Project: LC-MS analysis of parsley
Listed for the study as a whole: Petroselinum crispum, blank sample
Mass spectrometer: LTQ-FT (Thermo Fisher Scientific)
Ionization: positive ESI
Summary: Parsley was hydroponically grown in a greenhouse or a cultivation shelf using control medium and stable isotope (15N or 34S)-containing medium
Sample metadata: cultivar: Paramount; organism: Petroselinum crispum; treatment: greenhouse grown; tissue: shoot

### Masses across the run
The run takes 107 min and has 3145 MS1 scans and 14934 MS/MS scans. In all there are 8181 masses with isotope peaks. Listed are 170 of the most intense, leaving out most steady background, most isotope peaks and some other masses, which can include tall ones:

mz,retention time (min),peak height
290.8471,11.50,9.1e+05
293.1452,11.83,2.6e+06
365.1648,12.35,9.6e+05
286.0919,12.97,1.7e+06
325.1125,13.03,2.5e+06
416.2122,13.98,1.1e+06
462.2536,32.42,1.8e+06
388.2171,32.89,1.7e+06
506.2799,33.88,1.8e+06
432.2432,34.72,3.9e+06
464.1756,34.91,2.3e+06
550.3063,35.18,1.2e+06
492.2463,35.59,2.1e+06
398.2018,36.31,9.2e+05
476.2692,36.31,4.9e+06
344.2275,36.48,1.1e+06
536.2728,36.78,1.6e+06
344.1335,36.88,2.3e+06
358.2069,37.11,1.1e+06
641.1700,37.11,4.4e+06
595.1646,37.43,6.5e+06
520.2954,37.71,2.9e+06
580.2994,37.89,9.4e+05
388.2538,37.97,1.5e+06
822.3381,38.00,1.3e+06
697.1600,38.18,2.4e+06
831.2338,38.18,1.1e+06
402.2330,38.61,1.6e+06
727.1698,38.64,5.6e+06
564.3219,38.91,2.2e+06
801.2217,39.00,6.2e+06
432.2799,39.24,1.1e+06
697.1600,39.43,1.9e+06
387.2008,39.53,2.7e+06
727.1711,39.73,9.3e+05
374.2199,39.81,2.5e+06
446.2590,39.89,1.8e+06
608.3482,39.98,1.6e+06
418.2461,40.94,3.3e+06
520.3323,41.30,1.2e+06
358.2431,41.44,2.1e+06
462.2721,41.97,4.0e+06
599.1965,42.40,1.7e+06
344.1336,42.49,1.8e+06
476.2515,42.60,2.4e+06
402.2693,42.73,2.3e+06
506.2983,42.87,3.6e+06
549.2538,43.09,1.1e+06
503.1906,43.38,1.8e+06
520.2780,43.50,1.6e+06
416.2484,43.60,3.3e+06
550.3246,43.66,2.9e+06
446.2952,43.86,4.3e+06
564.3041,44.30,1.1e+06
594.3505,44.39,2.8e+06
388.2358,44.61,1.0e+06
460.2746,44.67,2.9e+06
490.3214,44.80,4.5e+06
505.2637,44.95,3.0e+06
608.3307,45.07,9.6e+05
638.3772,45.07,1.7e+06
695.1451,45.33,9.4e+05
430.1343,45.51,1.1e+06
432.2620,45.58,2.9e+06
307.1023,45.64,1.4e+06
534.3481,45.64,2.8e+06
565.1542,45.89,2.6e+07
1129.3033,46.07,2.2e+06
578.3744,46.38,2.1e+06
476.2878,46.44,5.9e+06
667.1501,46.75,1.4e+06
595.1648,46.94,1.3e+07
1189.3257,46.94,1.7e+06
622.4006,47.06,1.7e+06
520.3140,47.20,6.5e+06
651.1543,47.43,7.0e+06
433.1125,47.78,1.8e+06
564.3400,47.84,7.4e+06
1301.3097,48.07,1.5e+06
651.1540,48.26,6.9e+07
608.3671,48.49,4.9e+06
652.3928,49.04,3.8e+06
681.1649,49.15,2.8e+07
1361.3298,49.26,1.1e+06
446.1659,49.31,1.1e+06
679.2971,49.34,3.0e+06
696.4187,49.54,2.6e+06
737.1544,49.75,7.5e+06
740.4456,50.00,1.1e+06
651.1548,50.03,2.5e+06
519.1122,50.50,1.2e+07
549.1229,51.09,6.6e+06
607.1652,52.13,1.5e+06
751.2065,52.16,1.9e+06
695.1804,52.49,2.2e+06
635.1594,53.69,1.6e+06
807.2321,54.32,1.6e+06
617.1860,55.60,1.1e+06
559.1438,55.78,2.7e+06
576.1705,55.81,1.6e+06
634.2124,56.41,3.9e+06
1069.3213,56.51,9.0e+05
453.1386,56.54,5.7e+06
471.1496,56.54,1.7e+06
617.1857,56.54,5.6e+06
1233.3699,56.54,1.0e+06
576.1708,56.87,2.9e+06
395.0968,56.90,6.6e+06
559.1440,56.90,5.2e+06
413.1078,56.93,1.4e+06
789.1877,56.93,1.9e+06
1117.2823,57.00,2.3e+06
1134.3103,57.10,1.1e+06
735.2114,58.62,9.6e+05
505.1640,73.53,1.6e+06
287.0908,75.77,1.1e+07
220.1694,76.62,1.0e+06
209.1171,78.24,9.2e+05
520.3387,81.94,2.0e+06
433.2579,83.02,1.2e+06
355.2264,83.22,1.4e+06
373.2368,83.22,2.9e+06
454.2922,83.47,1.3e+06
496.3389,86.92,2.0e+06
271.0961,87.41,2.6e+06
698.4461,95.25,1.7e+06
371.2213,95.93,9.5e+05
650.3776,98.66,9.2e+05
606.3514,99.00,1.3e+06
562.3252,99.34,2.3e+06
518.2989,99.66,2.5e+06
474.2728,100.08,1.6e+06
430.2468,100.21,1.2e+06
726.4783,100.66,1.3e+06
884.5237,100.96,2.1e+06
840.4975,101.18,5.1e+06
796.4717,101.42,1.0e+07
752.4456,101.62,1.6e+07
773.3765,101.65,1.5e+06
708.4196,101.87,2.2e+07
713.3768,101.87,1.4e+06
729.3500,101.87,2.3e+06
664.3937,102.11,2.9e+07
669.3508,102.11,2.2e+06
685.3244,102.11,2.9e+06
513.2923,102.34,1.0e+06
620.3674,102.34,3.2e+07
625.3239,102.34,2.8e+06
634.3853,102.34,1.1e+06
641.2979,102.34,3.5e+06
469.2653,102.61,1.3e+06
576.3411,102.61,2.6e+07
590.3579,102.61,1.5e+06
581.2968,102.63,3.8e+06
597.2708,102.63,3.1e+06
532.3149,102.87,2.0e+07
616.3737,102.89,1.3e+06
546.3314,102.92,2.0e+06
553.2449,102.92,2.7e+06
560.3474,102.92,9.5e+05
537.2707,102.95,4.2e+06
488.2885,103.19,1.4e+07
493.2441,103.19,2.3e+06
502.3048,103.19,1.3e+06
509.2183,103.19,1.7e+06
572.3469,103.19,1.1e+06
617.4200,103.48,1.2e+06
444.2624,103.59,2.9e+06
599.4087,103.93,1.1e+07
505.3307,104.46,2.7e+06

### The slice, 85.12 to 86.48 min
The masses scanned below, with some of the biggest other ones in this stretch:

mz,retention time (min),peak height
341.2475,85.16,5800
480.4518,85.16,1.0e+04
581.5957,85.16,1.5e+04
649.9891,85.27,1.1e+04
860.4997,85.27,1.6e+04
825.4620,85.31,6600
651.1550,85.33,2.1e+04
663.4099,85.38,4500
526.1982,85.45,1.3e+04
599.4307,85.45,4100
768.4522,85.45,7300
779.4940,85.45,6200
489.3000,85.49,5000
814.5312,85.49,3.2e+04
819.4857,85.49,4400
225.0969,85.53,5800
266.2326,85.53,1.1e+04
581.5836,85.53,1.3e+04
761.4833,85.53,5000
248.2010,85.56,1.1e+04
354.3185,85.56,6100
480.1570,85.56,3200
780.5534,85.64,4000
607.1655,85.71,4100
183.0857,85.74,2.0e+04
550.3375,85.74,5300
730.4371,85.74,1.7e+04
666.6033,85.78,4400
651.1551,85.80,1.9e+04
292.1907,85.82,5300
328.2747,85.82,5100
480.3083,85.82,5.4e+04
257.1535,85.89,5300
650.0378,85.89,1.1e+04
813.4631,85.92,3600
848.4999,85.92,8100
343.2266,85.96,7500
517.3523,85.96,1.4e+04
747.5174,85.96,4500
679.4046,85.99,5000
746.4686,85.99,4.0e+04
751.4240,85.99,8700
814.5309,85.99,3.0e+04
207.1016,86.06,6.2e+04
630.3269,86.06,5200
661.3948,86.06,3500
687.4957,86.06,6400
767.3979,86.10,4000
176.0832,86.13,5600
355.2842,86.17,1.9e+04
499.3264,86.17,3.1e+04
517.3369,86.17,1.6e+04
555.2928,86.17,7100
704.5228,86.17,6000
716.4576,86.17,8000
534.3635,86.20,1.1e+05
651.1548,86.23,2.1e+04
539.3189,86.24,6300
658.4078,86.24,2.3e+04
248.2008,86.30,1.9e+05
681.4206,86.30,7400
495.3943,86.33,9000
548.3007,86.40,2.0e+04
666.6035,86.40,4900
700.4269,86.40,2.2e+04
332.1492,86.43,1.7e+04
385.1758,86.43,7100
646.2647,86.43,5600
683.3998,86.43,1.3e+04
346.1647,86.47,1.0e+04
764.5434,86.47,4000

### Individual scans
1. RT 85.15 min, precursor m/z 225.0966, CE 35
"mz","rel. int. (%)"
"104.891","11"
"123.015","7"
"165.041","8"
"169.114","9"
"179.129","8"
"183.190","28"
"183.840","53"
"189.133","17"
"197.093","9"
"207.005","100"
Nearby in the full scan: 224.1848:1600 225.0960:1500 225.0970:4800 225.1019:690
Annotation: Ion formula probably C8H17O7+. This ion alone may not settle the call. Much of the strong signal is not assigned to this ion.

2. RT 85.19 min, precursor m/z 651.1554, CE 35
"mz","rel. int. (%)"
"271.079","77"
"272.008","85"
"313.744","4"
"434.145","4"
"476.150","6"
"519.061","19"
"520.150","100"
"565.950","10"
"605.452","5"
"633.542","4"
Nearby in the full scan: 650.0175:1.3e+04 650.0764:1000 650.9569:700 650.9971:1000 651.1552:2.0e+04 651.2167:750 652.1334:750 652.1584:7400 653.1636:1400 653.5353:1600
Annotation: Ion formula C29H31O17+; adduct and structure open. A better scan would help confirm this.

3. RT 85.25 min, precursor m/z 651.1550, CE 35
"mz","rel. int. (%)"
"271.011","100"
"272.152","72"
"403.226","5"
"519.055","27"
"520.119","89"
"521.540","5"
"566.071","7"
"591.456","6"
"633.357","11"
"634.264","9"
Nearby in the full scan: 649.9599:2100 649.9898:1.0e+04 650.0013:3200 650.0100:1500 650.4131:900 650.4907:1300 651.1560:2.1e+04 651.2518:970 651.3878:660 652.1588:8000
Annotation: Ion formula C29H31O17+; adduct and structure open. A better scan would help confirm this. Much of the strong signal is not assigned to this ion.

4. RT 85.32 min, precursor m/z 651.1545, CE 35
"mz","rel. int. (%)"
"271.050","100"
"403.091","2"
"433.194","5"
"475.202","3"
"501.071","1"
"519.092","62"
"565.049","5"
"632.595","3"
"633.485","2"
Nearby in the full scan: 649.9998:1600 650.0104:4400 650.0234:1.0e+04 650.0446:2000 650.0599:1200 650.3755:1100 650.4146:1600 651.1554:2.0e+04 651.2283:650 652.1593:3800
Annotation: Ion formula C29H31O17+; adduct and structure open. A better scan would help confirm this. Much of the strong signal is not assigned to this ion.

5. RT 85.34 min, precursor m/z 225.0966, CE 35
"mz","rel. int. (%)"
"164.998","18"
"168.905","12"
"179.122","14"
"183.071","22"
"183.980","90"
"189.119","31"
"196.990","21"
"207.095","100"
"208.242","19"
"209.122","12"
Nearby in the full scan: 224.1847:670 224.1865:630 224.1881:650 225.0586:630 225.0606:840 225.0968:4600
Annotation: Ion formula probably C8H17O7+. This ion alone may not settle the call. Much of the strong signal is not assigned to this ion.

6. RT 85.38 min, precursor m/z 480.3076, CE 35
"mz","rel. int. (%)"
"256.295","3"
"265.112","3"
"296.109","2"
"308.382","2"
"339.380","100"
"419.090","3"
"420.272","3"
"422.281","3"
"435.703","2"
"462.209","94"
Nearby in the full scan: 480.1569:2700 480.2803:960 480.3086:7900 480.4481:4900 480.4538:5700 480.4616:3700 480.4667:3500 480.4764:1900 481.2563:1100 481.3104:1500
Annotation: Ion formula probably C23H47NO7P+. A better scan would help confirm this. Much of the strong signal is not assigned to this ion. The spectrum may be mixed.

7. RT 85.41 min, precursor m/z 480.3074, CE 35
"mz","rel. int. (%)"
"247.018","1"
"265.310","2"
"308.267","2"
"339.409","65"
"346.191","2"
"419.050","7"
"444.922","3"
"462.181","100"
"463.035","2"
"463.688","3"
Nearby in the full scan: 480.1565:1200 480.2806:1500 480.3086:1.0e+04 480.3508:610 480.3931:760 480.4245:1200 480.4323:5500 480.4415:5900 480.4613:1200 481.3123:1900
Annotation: Ion formula probably C23H47NO7P+. A better scan would help confirm this. Much of the strong signal is not assigned to this ion. The spectrum may be mixed.

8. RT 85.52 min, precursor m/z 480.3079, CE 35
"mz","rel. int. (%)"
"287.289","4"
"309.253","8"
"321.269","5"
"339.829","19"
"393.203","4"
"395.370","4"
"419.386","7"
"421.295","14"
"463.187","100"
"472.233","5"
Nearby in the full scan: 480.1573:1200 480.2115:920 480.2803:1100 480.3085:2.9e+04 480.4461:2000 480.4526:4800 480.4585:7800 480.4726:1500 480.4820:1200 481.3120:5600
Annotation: Ion formula probably C23H47NO7P+. Much of the strong signal is not assigned to this ion.

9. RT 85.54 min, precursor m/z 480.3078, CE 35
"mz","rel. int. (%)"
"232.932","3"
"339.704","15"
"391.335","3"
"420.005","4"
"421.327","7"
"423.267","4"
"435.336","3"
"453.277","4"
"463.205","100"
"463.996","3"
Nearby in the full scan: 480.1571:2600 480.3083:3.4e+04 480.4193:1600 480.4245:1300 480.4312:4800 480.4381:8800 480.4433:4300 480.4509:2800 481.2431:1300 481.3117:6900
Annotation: Ion formula probably C23H47NO7P+. A better scan would help confirm this. Much of the strong signal is not assigned to this ion.

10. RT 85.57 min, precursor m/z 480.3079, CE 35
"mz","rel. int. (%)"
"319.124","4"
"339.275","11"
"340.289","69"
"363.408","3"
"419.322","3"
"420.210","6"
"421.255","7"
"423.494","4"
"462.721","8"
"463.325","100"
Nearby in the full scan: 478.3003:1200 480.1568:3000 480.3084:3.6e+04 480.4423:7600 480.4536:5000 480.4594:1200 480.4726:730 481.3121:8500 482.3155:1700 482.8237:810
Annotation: Ion formula probably C23H47NO7P+. A better scan would help confirm this. Much of the strong signal is not assigned to this ion.

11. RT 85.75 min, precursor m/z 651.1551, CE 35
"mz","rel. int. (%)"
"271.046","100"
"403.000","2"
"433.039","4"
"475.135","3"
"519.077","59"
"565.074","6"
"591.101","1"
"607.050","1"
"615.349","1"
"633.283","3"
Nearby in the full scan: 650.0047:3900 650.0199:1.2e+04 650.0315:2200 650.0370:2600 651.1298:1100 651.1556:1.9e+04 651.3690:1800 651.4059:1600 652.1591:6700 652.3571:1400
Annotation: Ion formula C29H31O17+; adduct and structure open. A better scan would help confirm this.
Peak assignments: 519.077 = C23H19O14+ (loss of C6H12O3) | 271.046 = C11H11O8+

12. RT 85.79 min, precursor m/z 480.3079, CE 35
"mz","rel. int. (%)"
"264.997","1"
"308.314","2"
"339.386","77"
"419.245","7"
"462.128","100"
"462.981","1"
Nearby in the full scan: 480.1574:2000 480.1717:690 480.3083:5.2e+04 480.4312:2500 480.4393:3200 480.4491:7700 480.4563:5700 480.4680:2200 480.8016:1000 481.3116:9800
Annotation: Ion formula probably C23H47NO7P+. Much of the strong signal is not assigned to this ion.

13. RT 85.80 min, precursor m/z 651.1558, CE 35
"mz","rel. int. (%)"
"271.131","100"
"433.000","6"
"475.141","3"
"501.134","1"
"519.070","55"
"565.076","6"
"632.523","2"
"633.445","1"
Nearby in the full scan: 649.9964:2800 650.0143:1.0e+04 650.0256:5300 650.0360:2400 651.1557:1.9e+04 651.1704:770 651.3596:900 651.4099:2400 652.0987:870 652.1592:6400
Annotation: Ion formula C29H31O17+; adduct and structure open. A better scan would help confirm this.

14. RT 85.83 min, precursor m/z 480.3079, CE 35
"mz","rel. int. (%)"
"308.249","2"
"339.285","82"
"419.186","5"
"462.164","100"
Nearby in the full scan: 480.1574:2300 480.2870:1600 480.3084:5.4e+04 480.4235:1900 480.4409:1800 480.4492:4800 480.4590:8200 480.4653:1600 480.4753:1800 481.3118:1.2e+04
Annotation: Ion formula C23H47NO7P+; adduct and structure open. A better scan would help confirm this. Much of the strong signal is not assigned to this ion.

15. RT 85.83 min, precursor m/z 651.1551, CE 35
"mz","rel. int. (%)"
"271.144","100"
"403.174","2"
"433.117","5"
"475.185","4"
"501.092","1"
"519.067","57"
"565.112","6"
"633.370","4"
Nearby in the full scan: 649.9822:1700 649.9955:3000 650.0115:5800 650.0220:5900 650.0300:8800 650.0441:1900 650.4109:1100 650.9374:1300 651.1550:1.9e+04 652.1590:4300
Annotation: Ion formula C29H31O17+; adduct and structure open. A better scan would help confirm this. Much of the strong signal is not assigned to this ion.

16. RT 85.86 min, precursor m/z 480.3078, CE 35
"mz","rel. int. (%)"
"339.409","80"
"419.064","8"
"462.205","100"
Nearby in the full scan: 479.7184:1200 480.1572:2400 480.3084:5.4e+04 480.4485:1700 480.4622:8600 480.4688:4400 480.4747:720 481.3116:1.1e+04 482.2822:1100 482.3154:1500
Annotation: Ion formula C23H47NO7P+; adduct and structure open. A better scan would help confirm this. Much of the strong signal is not assigned to this ion.

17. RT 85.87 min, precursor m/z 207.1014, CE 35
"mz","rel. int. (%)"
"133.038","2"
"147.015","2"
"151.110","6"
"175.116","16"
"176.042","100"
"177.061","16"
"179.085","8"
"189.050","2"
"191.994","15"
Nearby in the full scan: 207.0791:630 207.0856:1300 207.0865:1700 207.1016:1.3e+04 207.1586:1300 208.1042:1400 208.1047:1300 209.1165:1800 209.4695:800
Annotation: Ion formula C12H15O3+; adduct and structure open. A better scan would help confirm this. Much of the strong signal is not assigned to this ion.

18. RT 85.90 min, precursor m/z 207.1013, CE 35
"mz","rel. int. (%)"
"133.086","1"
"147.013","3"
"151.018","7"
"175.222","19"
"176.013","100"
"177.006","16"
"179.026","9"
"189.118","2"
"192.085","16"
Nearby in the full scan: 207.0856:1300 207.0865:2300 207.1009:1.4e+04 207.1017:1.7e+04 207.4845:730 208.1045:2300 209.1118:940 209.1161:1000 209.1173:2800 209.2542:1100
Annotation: Ion formula C12H15O3+; adduct and structure open. A better scan would help confirm this. Much of the strong signal is not assigned to this ion. The spectrum may be mixed.

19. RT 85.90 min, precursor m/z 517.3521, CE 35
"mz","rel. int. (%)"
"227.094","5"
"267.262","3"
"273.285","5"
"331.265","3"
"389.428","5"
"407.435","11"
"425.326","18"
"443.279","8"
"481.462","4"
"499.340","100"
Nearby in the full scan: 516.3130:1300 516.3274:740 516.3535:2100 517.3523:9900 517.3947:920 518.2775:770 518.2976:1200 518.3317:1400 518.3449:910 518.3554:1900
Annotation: Ion formula probably C31H49O6+.
Peak assignments: 499.340 = C31H47O5+ (loss of H2O) | 443.279 = C27H39O5+ (loss of C4H10O) | 425.326 = C25H45O5+ (loss of C6H4O)

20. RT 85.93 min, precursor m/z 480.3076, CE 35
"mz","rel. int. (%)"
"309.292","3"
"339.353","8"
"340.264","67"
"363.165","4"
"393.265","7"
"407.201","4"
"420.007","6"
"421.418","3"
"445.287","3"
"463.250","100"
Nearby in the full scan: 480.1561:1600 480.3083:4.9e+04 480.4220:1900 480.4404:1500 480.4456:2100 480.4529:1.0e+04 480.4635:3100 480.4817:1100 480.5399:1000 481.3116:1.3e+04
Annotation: Ion formula C23H47NO7P+; adduct and structure open. A better scan would help confirm this. Much of the strong signal is not assigned to this ion.

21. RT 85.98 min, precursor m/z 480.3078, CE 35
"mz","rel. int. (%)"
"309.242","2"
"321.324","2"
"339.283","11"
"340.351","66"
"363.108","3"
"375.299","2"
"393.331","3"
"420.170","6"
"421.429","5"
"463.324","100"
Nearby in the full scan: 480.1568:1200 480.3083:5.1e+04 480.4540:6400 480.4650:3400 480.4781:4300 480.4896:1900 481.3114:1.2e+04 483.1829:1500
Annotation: Ion formula C23H47NO7P+; adduct and structure open. A better scan would help confirm this. Much of the strong signal is not assigned to this ion.

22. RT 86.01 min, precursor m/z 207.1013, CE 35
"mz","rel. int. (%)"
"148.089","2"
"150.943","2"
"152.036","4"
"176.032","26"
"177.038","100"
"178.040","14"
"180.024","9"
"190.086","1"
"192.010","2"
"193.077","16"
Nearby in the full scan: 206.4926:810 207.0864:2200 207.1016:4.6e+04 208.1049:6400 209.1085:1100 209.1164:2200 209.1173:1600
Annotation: Ion formula C12H15O3+; adduct and structure open. A better scan would help confirm this. Much of the strong signal is not assigned to this ion.

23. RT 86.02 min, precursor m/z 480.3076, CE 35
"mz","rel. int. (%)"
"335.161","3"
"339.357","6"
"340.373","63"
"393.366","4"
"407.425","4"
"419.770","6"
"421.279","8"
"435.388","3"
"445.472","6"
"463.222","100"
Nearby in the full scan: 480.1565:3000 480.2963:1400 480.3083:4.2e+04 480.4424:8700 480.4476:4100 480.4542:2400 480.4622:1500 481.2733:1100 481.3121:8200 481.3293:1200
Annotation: Ion formula probably C23H47NO7P+. A better scan would help confirm this. Much of the strong signal is not assigned to this ion.

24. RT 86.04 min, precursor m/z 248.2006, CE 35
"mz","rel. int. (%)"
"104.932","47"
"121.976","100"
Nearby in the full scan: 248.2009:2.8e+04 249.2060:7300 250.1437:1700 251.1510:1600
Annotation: Ion formula C16H26NO+; adduct and structure open. A better scan would help confirm this. Much of the strong signal is not assigned to this ion.

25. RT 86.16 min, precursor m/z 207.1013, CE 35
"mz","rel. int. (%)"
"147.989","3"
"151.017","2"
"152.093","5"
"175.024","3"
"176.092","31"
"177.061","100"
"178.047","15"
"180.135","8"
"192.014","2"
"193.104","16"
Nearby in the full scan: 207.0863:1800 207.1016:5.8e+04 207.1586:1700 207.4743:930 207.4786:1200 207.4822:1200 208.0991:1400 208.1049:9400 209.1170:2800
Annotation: Ion formula C12H15O3+; adduct and structure open. A better scan would help confirm this. Much of the strong signal is not assigned to this ion.

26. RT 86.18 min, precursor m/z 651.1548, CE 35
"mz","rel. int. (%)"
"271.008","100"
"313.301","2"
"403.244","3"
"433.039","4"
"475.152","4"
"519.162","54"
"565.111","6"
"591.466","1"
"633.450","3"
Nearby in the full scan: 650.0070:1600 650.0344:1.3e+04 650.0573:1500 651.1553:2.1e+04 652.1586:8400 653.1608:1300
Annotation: Ion formula C29H31O17+; adduct and structure open. A better scan would help confirm this.
Peak assignments: 433.039 = C19H13O12+ | 271.008 = C10H7O9+

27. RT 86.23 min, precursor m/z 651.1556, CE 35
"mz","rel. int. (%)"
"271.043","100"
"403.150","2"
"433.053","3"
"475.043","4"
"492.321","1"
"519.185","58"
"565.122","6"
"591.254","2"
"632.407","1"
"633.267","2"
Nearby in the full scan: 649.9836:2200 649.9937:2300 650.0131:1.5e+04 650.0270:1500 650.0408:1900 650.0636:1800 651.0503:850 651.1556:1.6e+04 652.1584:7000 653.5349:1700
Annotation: Ion formula C29H31O17+; adduct and structure open. A better scan would help confirm this.

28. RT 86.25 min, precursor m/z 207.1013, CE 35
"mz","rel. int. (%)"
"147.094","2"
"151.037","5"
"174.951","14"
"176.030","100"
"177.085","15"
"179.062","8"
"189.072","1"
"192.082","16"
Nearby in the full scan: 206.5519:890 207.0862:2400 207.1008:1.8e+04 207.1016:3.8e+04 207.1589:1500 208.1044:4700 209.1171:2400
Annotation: Ion formula C12H15O3+; adduct and structure open. A better scan would help confirm this. Much of the strong signal is not assigned to this ion.

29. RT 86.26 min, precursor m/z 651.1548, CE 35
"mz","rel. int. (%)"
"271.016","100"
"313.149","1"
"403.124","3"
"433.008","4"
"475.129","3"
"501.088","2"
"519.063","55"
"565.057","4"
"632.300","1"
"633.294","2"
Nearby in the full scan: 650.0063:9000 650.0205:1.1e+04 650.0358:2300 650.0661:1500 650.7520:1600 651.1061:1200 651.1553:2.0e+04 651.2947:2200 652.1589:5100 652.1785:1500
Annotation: Ion formula C29H31O17+; adduct and structure open. A better scan would help confirm this.

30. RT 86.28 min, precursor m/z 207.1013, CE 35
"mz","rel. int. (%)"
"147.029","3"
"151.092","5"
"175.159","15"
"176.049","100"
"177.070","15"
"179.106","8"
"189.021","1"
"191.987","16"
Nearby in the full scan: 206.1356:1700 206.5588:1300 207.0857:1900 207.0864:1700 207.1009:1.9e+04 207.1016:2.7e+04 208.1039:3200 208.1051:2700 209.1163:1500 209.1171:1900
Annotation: Ion formula C12H15O3+; adduct and structure open. A better scan would help confirm this. Much of the strong signal is not assigned to this ion.

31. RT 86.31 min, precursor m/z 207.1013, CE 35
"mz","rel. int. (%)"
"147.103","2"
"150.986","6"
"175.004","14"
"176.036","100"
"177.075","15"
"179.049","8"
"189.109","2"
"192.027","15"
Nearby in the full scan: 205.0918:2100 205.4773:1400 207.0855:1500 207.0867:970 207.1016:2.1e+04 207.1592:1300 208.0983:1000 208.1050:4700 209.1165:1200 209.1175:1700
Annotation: Ion formula C12H15O3+; adduct and structure open. A better scan would help confirm this. Much of the strong signal is not assigned to this ion.

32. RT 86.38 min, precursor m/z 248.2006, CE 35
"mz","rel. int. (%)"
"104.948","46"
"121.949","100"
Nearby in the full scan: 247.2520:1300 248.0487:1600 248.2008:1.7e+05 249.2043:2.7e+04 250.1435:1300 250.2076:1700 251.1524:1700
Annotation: Ion formula C16H26NO+; adduct and structure open. A better scan would help confirm this. Much of the strong signal is not assigned to this ion.

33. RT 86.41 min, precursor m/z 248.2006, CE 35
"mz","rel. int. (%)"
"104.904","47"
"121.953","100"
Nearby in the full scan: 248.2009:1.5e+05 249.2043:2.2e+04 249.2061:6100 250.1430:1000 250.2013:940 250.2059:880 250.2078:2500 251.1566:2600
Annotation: Ion formula C16H26NO+; adduct and structure open. A better scan would help confirm this. Much of the strong signal is not assigned to this ion.

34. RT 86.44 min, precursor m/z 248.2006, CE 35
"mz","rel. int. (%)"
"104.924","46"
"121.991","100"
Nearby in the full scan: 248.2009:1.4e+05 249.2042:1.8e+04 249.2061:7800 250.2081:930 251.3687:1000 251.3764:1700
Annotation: Ion formula C16H26NO+; adduct and structure open. A better scan would help confirm this. Much of the strong signal is not assigned to this ion.

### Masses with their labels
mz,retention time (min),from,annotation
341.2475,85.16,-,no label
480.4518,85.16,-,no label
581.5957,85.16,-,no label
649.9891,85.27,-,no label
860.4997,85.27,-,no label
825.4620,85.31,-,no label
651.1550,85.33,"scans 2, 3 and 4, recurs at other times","probably C29H31O17+ (perhaps background, or a peak's tail)"
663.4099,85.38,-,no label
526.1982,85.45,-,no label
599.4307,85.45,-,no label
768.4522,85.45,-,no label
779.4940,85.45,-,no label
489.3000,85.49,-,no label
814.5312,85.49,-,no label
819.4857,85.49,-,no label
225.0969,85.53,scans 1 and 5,tentatively C8H17O7+ (the spectrum may be mixed)
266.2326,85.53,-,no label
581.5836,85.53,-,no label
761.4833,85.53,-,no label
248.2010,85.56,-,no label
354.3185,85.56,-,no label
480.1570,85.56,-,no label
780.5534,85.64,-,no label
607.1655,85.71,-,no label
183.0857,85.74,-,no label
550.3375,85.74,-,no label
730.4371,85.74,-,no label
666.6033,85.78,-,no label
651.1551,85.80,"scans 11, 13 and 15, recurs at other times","probably C29H31O17+ (perhaps background, or a peak's tail)"
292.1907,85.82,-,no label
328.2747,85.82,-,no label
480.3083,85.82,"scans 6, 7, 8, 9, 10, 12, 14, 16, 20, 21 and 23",tentatively C23H47NO7P+ (the spectrum may be mixed)
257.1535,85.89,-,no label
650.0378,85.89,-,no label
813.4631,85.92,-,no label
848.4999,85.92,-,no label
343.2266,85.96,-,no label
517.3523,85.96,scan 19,tentatively C31H49O6+
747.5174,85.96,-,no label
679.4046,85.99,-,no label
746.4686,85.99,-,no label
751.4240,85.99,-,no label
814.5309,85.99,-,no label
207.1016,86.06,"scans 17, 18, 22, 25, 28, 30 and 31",probably C12H15O3+ (the spectrum may be mixed)
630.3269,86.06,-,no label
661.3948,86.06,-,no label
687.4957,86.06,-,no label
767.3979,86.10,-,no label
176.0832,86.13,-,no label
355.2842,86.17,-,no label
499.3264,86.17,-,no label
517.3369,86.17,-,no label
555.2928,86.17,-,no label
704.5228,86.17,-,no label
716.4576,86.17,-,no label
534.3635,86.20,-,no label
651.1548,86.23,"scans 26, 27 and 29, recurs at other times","probably C29H31O17+ (perhaps background, or a peak's tail)"
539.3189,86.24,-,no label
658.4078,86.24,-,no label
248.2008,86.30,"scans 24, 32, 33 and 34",probably C16H26NO+ (the spectrum may be mixed)
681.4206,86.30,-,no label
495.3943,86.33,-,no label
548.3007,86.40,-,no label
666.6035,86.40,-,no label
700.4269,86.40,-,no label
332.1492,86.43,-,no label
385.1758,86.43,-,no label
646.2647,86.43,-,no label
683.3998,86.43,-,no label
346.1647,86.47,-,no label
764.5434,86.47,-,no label